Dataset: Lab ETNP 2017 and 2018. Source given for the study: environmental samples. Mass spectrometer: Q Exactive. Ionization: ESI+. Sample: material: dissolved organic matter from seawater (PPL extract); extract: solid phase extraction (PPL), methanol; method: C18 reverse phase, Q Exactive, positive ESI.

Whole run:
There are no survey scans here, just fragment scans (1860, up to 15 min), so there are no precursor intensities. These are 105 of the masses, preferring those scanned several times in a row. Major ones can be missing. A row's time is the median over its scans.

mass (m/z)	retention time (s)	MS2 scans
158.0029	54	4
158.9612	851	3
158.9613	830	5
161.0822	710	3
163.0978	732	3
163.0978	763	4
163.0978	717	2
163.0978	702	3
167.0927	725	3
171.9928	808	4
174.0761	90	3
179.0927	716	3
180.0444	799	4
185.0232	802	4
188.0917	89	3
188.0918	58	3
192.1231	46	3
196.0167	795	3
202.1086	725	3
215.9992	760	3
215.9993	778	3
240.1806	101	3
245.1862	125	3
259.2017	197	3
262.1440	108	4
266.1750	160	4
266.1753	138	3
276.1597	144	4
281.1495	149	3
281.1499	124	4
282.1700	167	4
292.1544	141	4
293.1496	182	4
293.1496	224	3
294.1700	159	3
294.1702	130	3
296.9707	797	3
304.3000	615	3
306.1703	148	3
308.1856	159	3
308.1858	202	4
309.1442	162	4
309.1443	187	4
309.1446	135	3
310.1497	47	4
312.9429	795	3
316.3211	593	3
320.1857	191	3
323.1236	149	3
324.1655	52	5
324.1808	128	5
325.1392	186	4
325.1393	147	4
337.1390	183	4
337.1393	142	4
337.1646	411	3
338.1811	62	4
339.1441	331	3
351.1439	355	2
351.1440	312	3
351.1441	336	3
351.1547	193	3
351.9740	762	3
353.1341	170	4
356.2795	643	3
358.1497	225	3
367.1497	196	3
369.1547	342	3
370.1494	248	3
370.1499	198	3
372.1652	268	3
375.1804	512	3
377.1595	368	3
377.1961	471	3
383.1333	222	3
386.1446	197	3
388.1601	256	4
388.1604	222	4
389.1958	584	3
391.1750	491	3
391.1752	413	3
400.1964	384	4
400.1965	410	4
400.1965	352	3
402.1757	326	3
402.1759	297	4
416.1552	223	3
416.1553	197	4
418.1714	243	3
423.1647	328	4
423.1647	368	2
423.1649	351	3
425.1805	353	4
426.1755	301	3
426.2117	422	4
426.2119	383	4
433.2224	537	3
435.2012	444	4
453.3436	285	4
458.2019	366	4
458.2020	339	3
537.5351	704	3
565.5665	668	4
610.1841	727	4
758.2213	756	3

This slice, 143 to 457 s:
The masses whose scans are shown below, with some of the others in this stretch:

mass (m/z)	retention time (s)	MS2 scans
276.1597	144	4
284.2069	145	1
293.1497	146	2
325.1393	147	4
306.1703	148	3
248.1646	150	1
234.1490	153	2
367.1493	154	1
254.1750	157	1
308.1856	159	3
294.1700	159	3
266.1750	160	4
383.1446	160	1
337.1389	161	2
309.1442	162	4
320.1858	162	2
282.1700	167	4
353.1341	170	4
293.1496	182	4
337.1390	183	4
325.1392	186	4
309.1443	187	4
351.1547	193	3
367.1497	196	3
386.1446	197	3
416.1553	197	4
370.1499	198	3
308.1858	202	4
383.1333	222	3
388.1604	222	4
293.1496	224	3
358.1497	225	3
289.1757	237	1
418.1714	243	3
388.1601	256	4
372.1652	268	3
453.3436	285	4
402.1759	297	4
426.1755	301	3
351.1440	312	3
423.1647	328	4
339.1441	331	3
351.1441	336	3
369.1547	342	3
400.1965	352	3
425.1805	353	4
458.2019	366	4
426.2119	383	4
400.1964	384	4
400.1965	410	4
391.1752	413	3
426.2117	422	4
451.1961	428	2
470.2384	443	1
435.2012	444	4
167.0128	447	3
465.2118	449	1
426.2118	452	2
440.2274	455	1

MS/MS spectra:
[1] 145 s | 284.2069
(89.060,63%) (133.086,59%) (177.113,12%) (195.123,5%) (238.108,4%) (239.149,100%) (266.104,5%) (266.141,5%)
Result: Tentatively 3,6,9,12,15-Pentaoxaheptadecan-1-ol, CCOCCOCCOCCOCCOCCO (C12H26O6, [M+NH4]+). Likely class: Organooxygen compounds.
Ranked candidates for C12H26O6 [M+NH4]+: 3,6,9,12,15-Pentaoxaheptadecan-1-ol, CCOCCOCCOCCOCCOCCO (53%); not listed (47%)
Peaks: 239.149 = C10H23O6+ (loss of C2H7N); 195.123 = C8H19O5+ (loss of C4H11NO); 133.086 = C6H13O3+; 89.060 = C4H9O2+

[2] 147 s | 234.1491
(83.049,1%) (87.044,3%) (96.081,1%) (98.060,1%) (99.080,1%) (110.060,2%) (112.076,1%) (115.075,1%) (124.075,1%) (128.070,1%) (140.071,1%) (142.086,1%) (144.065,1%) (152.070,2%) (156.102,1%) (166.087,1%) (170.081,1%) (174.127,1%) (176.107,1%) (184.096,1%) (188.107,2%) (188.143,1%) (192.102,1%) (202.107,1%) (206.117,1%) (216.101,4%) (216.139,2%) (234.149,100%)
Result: Best ion formula, uncertain: C14H20NO2+.
Peaks: 234.149 = precursor; 216.139 = C14H18NO+ (loss of H2O); 206.117 = C12H16NO2+ (loss of C2H4); 192.102 = C11H14NO2+ (loss of C3H6); 188.143 = C13H18N+ (loss of CH2O2); 188.107 = C12H14NO+ (loss of C2H6O); 176.107 = C11H14NO+ (loss of C3H6O); 174.127 = C12H16N+ (loss of C2H4O2); 166.087 = C9H12NO2+ (loss of C5H8); 156.102 = C8H14NO2+ (loss of C6H6); 152.070 = C8H10NO2+ (loss of C6H10); 142.086 = C7H12NO2+ (loss of C7H8); 140.071 = C7H10NO2+ (loss of C7H10); 128.070 = C6H10NO2+ (loss of C8H10); 124.075 = C7H10NO+ (loss of C7H10O); 115.075 = C6H11O2+ (loss of C8H9N); 112.076 = C6H10NO+ (loss of C8H10O); 110.060 = C6H8NO+ (loss of C8H12O); 99.080 = C6H11O+ (loss of C8H9NO); 98.060 = C5H8NO+ (loss of C9H12O); 96.081 = C6H10N+ (loss of C8H10O2); 87.044 = C4H7O2+ (loss of C10H13N); 83.049 = C5H7O+ (loss of C9H13NO)

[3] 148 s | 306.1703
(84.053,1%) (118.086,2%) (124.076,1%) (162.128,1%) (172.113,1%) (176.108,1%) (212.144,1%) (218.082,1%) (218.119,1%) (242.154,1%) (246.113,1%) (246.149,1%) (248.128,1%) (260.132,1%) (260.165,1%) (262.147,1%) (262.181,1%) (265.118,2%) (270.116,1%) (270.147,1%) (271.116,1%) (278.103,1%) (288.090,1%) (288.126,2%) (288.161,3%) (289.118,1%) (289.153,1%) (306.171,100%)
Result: Best ion formula, uncertain: C17H24NO4+.

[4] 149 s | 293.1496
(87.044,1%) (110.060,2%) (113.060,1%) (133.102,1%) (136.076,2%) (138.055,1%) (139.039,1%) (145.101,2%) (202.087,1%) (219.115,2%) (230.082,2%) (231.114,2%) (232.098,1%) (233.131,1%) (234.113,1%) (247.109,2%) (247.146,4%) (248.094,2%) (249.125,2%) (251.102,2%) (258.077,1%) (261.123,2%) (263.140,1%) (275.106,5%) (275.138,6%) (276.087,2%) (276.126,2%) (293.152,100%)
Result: Losses from the precursor: CH4O to 261.123, C3H6 to 251.102, C2H6O to 247.109, C3H9NO2 to 202.087. By mass alone: 145.101 C11H13+, 139.039 C7H7O3+, 138.055 C7H8NO2+, 113.060 C6H9O2+, 110.060 C6H8NO+, 87.044 C4H7O2+. No formula scored well. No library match.

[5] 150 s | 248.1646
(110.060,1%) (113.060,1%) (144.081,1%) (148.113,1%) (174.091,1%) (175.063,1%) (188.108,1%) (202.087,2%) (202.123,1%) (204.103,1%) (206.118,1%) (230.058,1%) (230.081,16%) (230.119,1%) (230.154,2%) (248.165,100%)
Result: The ion is C15H22NO2+. A better scan would help confirm this.

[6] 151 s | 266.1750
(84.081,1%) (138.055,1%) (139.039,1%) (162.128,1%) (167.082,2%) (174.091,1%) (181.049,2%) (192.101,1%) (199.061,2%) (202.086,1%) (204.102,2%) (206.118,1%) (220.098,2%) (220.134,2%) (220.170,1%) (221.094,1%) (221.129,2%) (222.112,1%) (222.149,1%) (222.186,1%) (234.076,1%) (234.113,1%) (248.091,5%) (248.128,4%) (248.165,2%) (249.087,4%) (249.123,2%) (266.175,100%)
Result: The ion is C15H24NO3+.

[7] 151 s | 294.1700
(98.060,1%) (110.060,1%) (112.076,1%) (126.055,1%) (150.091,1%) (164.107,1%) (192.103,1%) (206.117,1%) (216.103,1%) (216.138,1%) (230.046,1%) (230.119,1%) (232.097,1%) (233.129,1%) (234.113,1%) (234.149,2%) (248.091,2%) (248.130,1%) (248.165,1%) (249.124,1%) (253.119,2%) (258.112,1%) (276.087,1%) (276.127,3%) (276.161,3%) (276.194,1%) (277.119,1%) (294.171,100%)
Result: Best ion formula, uncertain: C16H24NO4+.
Peaks: 294.171 = precursor; 248.165 = C15H22NO2+ (loss of CH2O2); 234.149 = C14H20NO2+ (loss of C2H4O2); 234.113 = C13H16NO3+ (loss of C3H8O); 232.097 = C13H14NO3+; 216.138 = C14H18NO+ (loss of C2H6O3); 216.103 = C13H14NO2+; 206.117 = C12H16NO2+ (loss of C4H8O2); 192.103 = C11H14NO2+ (loss of C5H10O2); 164.107 = C10H14NO+ (loss of C6H10O3); 150.091 = C9H12NO+ (loss of C7H12O3); 126.055 = C6H8NO2+ (loss of C10H16O2); 112.076 = C6H10NO+ (loss of C10H14O3); 110.060 = C6H8NO+ (loss of C10H16O3); 98.060 = C5H8NO+ (loss of C11H16O3)

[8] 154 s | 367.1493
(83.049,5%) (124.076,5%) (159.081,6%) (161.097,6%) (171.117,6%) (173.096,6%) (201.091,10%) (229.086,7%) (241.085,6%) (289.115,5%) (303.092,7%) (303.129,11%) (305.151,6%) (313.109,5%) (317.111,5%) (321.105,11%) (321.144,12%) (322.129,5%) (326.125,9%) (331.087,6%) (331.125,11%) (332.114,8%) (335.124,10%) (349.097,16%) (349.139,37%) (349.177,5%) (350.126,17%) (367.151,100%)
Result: The ion is C17H23N2O7+. A better scan would help confirm this.
Peaks: 367.151 = precursor; 349.139 = C17H21N2O6+ (loss of H2O); 335.124 = C16H19N2O6+ (loss of CH4O); 332.114 = C17H18NO6+ (loss of H2O + NH3); 322.129 = C16H20NO6+ (loss of CH3NO); 321.144 = C16H21N2O5+ (loss of CH2O2); 229.086 = C14H13O3+ (loss of C3H10N2O4); 201.091 = C13H13O2+ (loss of C4H10N2O5); 173.096 = C12H13O+ (loss of C5H10N2O6); 171.117 = C13H15+ (loss of C4H8N2O7); 161.097 = C11H13O+; 159.081 = C11H11O+; 124.076 = C7H10NO+; 83.049 = C5H7O+

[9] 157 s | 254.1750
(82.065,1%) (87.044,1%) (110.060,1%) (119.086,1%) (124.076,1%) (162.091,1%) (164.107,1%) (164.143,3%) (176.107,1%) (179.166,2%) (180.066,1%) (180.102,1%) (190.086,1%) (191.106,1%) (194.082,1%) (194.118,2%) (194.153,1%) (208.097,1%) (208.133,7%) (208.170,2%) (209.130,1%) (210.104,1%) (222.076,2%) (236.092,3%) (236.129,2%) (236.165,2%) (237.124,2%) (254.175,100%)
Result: Best ion formula, uncertain: C14H24NO3+.
Peaks: 254.175 = precursor; 236.165 = C14H22NO2+ (loss of H2O); 208.170 = C13H22NO+ (loss of CH2O2); 208.133 = C12H18NO2+ (loss of C2H6O); 194.153 = C12H20NO+ (loss of C2H4O2); 194.118 = C11H16NO2+ (loss of C3H8O); 191.106 = C12H15O2+; 180.102 = C10H14NO2+ (loss of C4H10O); 176.107 = C11H14NO+; 164.143 = C11H18N+ (loss of C3H6O3); 164.107 = C10H14NO+ (loss of C4H10O2); 124.076 = C7H10NO+ (loss of C7H14O2); 119.086 = C9H11+ (loss of C5H13NO3); 110.060 = C6H8NO+ (loss of C8H16O2); 87.044 = C4H7O2+ (loss of C10H17NO); 82.065 = C5H8N+ (loss of C9H16O3)

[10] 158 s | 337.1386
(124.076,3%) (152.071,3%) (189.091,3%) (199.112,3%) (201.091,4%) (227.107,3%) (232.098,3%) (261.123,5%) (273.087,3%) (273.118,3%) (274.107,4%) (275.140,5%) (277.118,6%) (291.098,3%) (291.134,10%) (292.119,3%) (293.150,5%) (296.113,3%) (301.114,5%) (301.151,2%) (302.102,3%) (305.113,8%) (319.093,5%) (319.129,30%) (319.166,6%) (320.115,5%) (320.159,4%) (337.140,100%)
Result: Best ion formula, uncertain: C16H21N2O6+.
Peaks: 337.140 = precursor; 319.129 = C16H19N2O5+ (loss of H2O); 305.113 = C15H17N2O5+ (loss of CH4O); 302.102 = C16H16NO5+ (loss of H2O + NH3); 296.113 = C14H18NO6+ (loss of C2H3N); 293.150 = C15H21N2O4+ (loss of CO2); 292.119 = C15H18NO5+ (loss of CH3NO); 291.134 = C15H19N2O4+ (loss of CH2O2); 291.098 = C14H15N2O5+ (loss of C2H6O); 277.118 = C14H17N2O4+ (loss of C2H4O2); 274.107 = C15H16NO4+ (loss of CH5NO2); 273.087 = C14H13N2O4+; 261.123 = C14H17N2O3+ (loss of C2H4O3); 232.098 = C13H14NO3+ (loss of C3H7NO3); 227.107 = C15H15O2+ (loss of CH6N2O4); 201.091 = C13H13O2+ (loss of C3H8N2O4); 199.112 = C14H15O+ (loss of C2H6N2O5); 189.091 = C12H13O2+ (loss of C4H8N2O4); 152.071 = C8H10NO2+ (loss of C8H11NO4); 124.076 = C7H10NO+

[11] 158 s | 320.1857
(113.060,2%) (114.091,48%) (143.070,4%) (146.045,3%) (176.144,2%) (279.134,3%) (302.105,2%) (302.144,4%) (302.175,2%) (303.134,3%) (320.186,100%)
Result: Ion C18H26NO4+, likely [M+H]+ of C18H25NO4; structure open. A better scan would help confirm this.
Peaks: 320.186 = precursor; 302.175 = C18H24NO3+ (loss of H2O); 176.144 = C12H18N+ (loss of C6H8O4); 146.045 = C5H8NO4+ (loss of C13H18); 143.070 = C7H11O3+ (loss of C11H15NO); 114.091 = C6H12NO+; 113.060 = C6H9O2+

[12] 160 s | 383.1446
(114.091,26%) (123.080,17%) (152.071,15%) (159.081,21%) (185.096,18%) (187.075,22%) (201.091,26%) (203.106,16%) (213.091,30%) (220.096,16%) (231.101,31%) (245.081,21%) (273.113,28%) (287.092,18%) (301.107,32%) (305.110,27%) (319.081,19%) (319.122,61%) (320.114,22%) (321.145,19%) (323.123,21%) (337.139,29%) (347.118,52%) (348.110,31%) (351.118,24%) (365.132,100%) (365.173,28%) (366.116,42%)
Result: Losses from the precursor: CH4O to 351.118, CH2O2 to 337.139, C2H4O2 to 323.123. By mass alone: 152.071 C8H10NO2+, 123.080 C8H11O+, 114.091 C6H12NO+. No formula scored well. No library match.

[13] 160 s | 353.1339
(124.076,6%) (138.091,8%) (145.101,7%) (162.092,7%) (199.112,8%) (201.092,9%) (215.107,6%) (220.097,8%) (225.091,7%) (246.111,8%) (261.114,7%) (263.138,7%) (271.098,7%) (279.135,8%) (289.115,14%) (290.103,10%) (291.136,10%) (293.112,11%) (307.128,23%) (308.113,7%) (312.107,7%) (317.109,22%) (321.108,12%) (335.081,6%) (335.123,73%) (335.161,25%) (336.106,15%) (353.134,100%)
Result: Best ion formula, uncertain: C16H21N2O7+.

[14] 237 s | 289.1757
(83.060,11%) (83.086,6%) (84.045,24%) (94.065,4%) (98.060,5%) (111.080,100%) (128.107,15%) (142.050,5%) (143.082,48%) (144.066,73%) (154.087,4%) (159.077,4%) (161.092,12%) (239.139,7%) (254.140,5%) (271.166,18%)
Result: Ion C13H25N2O5+, likely [M+H]+ of C13H24N2O5; structure open. Likely class: Carboxylic acids and derivatives.
Peaks: 271.166 = C13H23N2O4+ (loss of H2O); 254.140 = C13H20NO4+ (loss of H2O + NH3); 239.139 = C12H19N2O3+; 161.092 = C6H13N2O3+ (loss of C7H12O2); 159.077 = C6H11N2O3+ (loss of C7H14O2); 154.087 = C8H12NO2+ (loss of C5H13NO3); 144.066 = C6H10NO3+ (loss of C7H15NO2); 143.082 = C6H11N2O2+ (loss of C7H14O3); 142.050 = C6H8NO3+ (loss of C7H17NO2); 128.107 = C7H14NO+ (loss of C6H11NO4); 111.080 = C7H11O+ (loss of C6H14N2O4); 98.060 = C5H8NO+ (loss of C8H17NO4); 94.065 = C6H8N+ (loss of C7H17NO5); 84.045 = C4H6NO+; 83.086 = C6H11+; 83.060 = C4H7N2+

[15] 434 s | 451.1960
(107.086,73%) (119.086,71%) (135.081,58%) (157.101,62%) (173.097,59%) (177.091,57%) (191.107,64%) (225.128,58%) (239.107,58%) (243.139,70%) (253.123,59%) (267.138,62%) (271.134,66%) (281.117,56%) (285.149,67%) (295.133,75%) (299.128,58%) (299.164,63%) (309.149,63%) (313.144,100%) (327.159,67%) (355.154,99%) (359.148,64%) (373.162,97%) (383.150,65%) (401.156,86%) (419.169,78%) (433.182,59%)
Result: Ion C23H31O9+, likely [M+H]+ of C23H30O9; structure open.
Peaks: 419.169 = C22H27O8+ (loss of CH4O); 383.150 = C22H23O6+; 359.148 = C20H23O6+ (loss of C3H8O3); 355.154 = C21H23O5+; 327.159 = C20H23O4+ (loss of C3H8O5); 313.144 = C19H21O4+ (loss of C4H10O5); 309.149 = C20H21O3+; 299.164 = C19H23O3+ (loss of C4H8O6); 299.128 = C18H19O4+ (loss of C5H12O5); 285.149 = C18H21O3+ (loss of C5H10O6); 271.134 = C17H19O3+ (loss of C6H12O6); 267.138 = C18H19O2+ (loss of C5H12O7); 253.123 = C17H17O2+ (loss of C6H14O7); 243.139 = C16H19O2+; 239.107 = C16H15O2+; 225.128 = C16H17O+; 191.107 = C12H15O2+; 177.091 = C11H13O2+; 173.097 = C12H13O+; 157.101 = C12H13+; 135.081 = C9H11O+; 119.086 = C9H11+; 107.086 = C8H11+

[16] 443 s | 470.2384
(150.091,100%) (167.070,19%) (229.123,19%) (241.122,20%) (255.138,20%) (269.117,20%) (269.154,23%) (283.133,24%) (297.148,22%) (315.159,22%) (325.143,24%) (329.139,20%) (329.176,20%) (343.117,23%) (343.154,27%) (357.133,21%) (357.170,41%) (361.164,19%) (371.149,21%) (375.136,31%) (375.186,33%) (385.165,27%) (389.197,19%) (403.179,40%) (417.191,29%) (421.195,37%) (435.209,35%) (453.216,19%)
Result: The ion is C23H36NO9+.
Peaks: 417.191 = C23H29O7+ (loss of 2 H2O + NH3); 389.197 = C22H29O6+; 385.165 = C22H25O6+; 371.149 = C21H23O6+; 361.164 = C20H25O6+; 357.170 = C21H25O5+; 357.133 = C20H21O6+; 343.154 = C20H23O5+; 329.176 = C20H25O4+; 325.143 = C20H21O4+; 255.138 = C17H19O2+; 241.122 = C16H17O2+; 229.123 = C15H17O2+; 167.070 = C9H11O3+; 150.091 = C9H12NO+

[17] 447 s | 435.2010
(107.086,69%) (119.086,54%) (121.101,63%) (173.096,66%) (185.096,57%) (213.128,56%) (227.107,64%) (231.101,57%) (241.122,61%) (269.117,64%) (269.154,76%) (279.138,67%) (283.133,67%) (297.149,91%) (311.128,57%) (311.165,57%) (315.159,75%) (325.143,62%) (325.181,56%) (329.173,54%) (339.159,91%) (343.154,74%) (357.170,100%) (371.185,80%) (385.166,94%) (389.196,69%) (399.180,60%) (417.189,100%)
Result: The ion is C23H31O8+.
Peaks: 399.180 = C23H27O6+ (loss of 2 H2O); 389.196 = C22H29O6+ (loss of CH2O2); 371.185 = C22H27O5+ (loss of CH2O2 + H2O); 357.170 = C21H25O5+ (loss of C2H6O3); 343.154 = C20H23O5+ (loss of C3H8O3); 339.159 = C21H23O4+; 325.181 = C21H25O3+ (loss of C2H6O5); 325.143 = C20H21O4+; 315.159 = C19H23O4+ (loss of C4H8O4); 311.165 = C20H23O3+ (loss of C3H8O5); 297.149 = C19H21O3+ (loss of C4H10O5); 283.133 = C18H19O3+ (loss of C5H12O5); 269.154 = C18H21O2+ (loss of C5H10O6); 269.117 = C17H17O3+ (loss of C6H14O5); 241.122 = C16H17O2+ (loss of C7H14O6); 231.101 = C14H15O3+; 227.107 = C15H15O2+; 213.128 = C15H17O+; 185.096 = C13H13O+; 173.096 = C12H13O+; 121.101 = C9H13+; 119.086 = C9H11+; 107.086 = C8H11+

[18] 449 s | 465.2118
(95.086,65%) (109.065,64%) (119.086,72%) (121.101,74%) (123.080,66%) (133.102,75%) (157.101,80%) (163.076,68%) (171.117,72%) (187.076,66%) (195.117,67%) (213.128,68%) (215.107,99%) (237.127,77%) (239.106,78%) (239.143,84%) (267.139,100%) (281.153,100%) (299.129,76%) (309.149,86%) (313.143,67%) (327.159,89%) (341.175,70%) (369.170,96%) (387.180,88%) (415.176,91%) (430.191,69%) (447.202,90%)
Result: Ion C24H33O9+, likely [M+H]+ of C24H32O9; structure open.
Peaks: 447.202 = C24H31O8+ (loss of H2O); 415.176 = C23H27O7+; 387.180 = C22H27O6+ (loss of C2H6O3); 369.170 = C22H25O5+; 341.175 = C21H25O4+ (loss of C3H8O5); 327.159 = C20H23O4+ (loss of C4H10O5); 313.143 = C19H21O4+ (loss of C5H12O5); 299.129 = C18H19O4+ (loss of C6H14O5); 281.153 = C19H21O2+ (loss of C5H12O7); 267.139 = C18H19O2+ (loss of C6H14O7); 239.143 = C17H19O+; 239.106 = C16H15O2+; 237.127 = C17H17O+; 215.107 = C14H15O2+; 213.128 = C15H17O+; 195.117 = C15H15+; 187.076 = C12H11O2+; 171.117 = C13H15+; 163.076 = C10H11O2+; 157.101 = C12H13+; 133.102 = C10H13+; 123.080 = C8H11O+; 121.101 = C9H13+; 119.086 = C9H11+; 109.065 = C7H9O+; 95.086 = C7H11+

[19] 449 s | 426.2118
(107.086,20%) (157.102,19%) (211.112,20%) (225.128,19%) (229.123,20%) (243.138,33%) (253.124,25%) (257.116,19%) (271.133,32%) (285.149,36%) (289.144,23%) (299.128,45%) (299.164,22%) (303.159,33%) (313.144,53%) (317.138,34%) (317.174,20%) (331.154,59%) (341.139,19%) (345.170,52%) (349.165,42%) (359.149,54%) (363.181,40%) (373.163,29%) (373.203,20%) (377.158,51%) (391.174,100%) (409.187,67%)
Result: Ion C21H32NO8+, likely [M+NH4]+ of C21H28O8; structure open.
Peaks: 363.181 = C20H27O6+ (loss of CH5NO2); 359.149 = C20H23O6+; 349.165 = C19H25O6+ (loss of C2H7NO2); 345.170 = C20H25O5+; 341.139 = C20H21O5+; 331.154 = C19H23O5+; 317.174 = C19H25O4+ (loss of C2H7NO4); 317.138 = C18H21O5+; 313.144 = C19H21O4+; 303.159 = C18H23O4+ (loss of C3H9NO4); 299.164 = C19H23O3+; 299.128 = C18H19O4+; 289.144 = C17H21O4+ (loss of C4H11NO4); 285.149 = C18H21O3+; 243.138 = C16H19O2+ (loss of C5H13NO6); 229.123 = C15H17O2+ (loss of C6H15NO6); 225.128 = C16H17O+; 211.112 = C15H15O+; 157.102 = C12H13+; 107.086 = C8H11+

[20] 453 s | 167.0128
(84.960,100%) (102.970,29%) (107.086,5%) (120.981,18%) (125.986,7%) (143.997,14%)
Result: Reads as inorganic or metal-containing ion.

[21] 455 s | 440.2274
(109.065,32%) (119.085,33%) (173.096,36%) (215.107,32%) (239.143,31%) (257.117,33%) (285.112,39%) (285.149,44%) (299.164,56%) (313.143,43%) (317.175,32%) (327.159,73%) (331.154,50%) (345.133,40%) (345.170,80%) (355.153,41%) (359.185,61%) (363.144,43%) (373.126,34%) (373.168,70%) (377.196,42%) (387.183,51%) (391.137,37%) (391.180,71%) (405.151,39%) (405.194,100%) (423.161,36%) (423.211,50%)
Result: Ion C22H34NO8+, likely [M+NH4]+ of C22H30O8; structure open. A better scan would help confirm this.
Peaks: 377.196 = C21H29O6+ (loss of CH5NO2); 363.144 = C19H23O7+; 359.185 = C21H27O5+; 355.153 = C21H23O5+; 345.170 = C20H25O5+; 345.133 = C19H21O6+; 331.154 = C19H23O5+; 327.159 = C20H23O4+; 317.175 = C19H25O4+ (loss of C3H9NO4); 313.143 = C19H21O4+; 299.164 = C19H23O3+; 239.143 = C17H19O+; 215.107 = C14H15O2+; 173.096 = C12H13O+; 119.085 = C9H11+; 109.065 = C7H9O+

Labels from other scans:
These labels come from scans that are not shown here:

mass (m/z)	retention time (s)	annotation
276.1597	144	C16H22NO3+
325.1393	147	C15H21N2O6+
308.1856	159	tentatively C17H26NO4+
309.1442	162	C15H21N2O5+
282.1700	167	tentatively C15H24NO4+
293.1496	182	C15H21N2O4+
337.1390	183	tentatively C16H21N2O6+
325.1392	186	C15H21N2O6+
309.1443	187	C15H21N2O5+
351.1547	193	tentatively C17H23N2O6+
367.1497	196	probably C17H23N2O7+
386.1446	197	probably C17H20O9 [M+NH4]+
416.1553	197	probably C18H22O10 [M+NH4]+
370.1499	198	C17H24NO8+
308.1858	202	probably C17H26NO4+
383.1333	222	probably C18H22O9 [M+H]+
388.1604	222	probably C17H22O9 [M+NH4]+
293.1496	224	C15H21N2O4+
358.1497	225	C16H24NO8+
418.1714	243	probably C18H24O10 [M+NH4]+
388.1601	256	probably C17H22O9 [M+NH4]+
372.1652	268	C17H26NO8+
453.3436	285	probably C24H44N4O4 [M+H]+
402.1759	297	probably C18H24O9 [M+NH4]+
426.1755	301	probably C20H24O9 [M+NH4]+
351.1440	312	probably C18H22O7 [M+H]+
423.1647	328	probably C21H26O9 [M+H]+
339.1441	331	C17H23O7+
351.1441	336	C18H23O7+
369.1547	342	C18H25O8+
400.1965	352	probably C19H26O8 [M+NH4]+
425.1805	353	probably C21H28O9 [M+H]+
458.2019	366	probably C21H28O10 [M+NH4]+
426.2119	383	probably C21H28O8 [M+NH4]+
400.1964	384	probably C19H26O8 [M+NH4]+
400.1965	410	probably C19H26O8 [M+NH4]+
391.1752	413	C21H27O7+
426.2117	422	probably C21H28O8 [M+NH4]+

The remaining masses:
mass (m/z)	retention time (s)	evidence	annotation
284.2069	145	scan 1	tentatively 3,6,9,12,15-Pentaoxaheptadecan-1-ol, C12H26O6 [M+NH4]+, usually a lab contaminant
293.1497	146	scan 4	unassigned
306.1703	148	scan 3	tentatively C17H24NO4+
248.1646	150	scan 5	probably C15H22NO2+
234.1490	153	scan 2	tentatively C14H20NO2+
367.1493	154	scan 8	probably C17H23N2O7+
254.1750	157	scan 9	tentatively C14H24NO3+
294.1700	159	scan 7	tentatively C16H24NO4+
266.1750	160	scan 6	probably C15H24NO3+
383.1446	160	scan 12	unassigned
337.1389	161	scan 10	tentatively C16H21N2O6+
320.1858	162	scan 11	probably C18H25NO4 [M+H]+
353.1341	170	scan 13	tentatively C16H21N2O7+
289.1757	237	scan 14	probably C13H24N2O5 [M+H]+
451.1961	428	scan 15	probably C23H30O9 [M+H]+
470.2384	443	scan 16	C23H36NO9+
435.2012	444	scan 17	C23H31O8+
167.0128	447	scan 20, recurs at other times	probably an inorganic or metal-containing ion (perhaps background, or a peak's tail)
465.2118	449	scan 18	probably C24H32O9 [M+H]+
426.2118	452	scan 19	probably C21H28O8 [M+NH4]+
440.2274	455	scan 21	probably C22H30O8 [M+NH4]+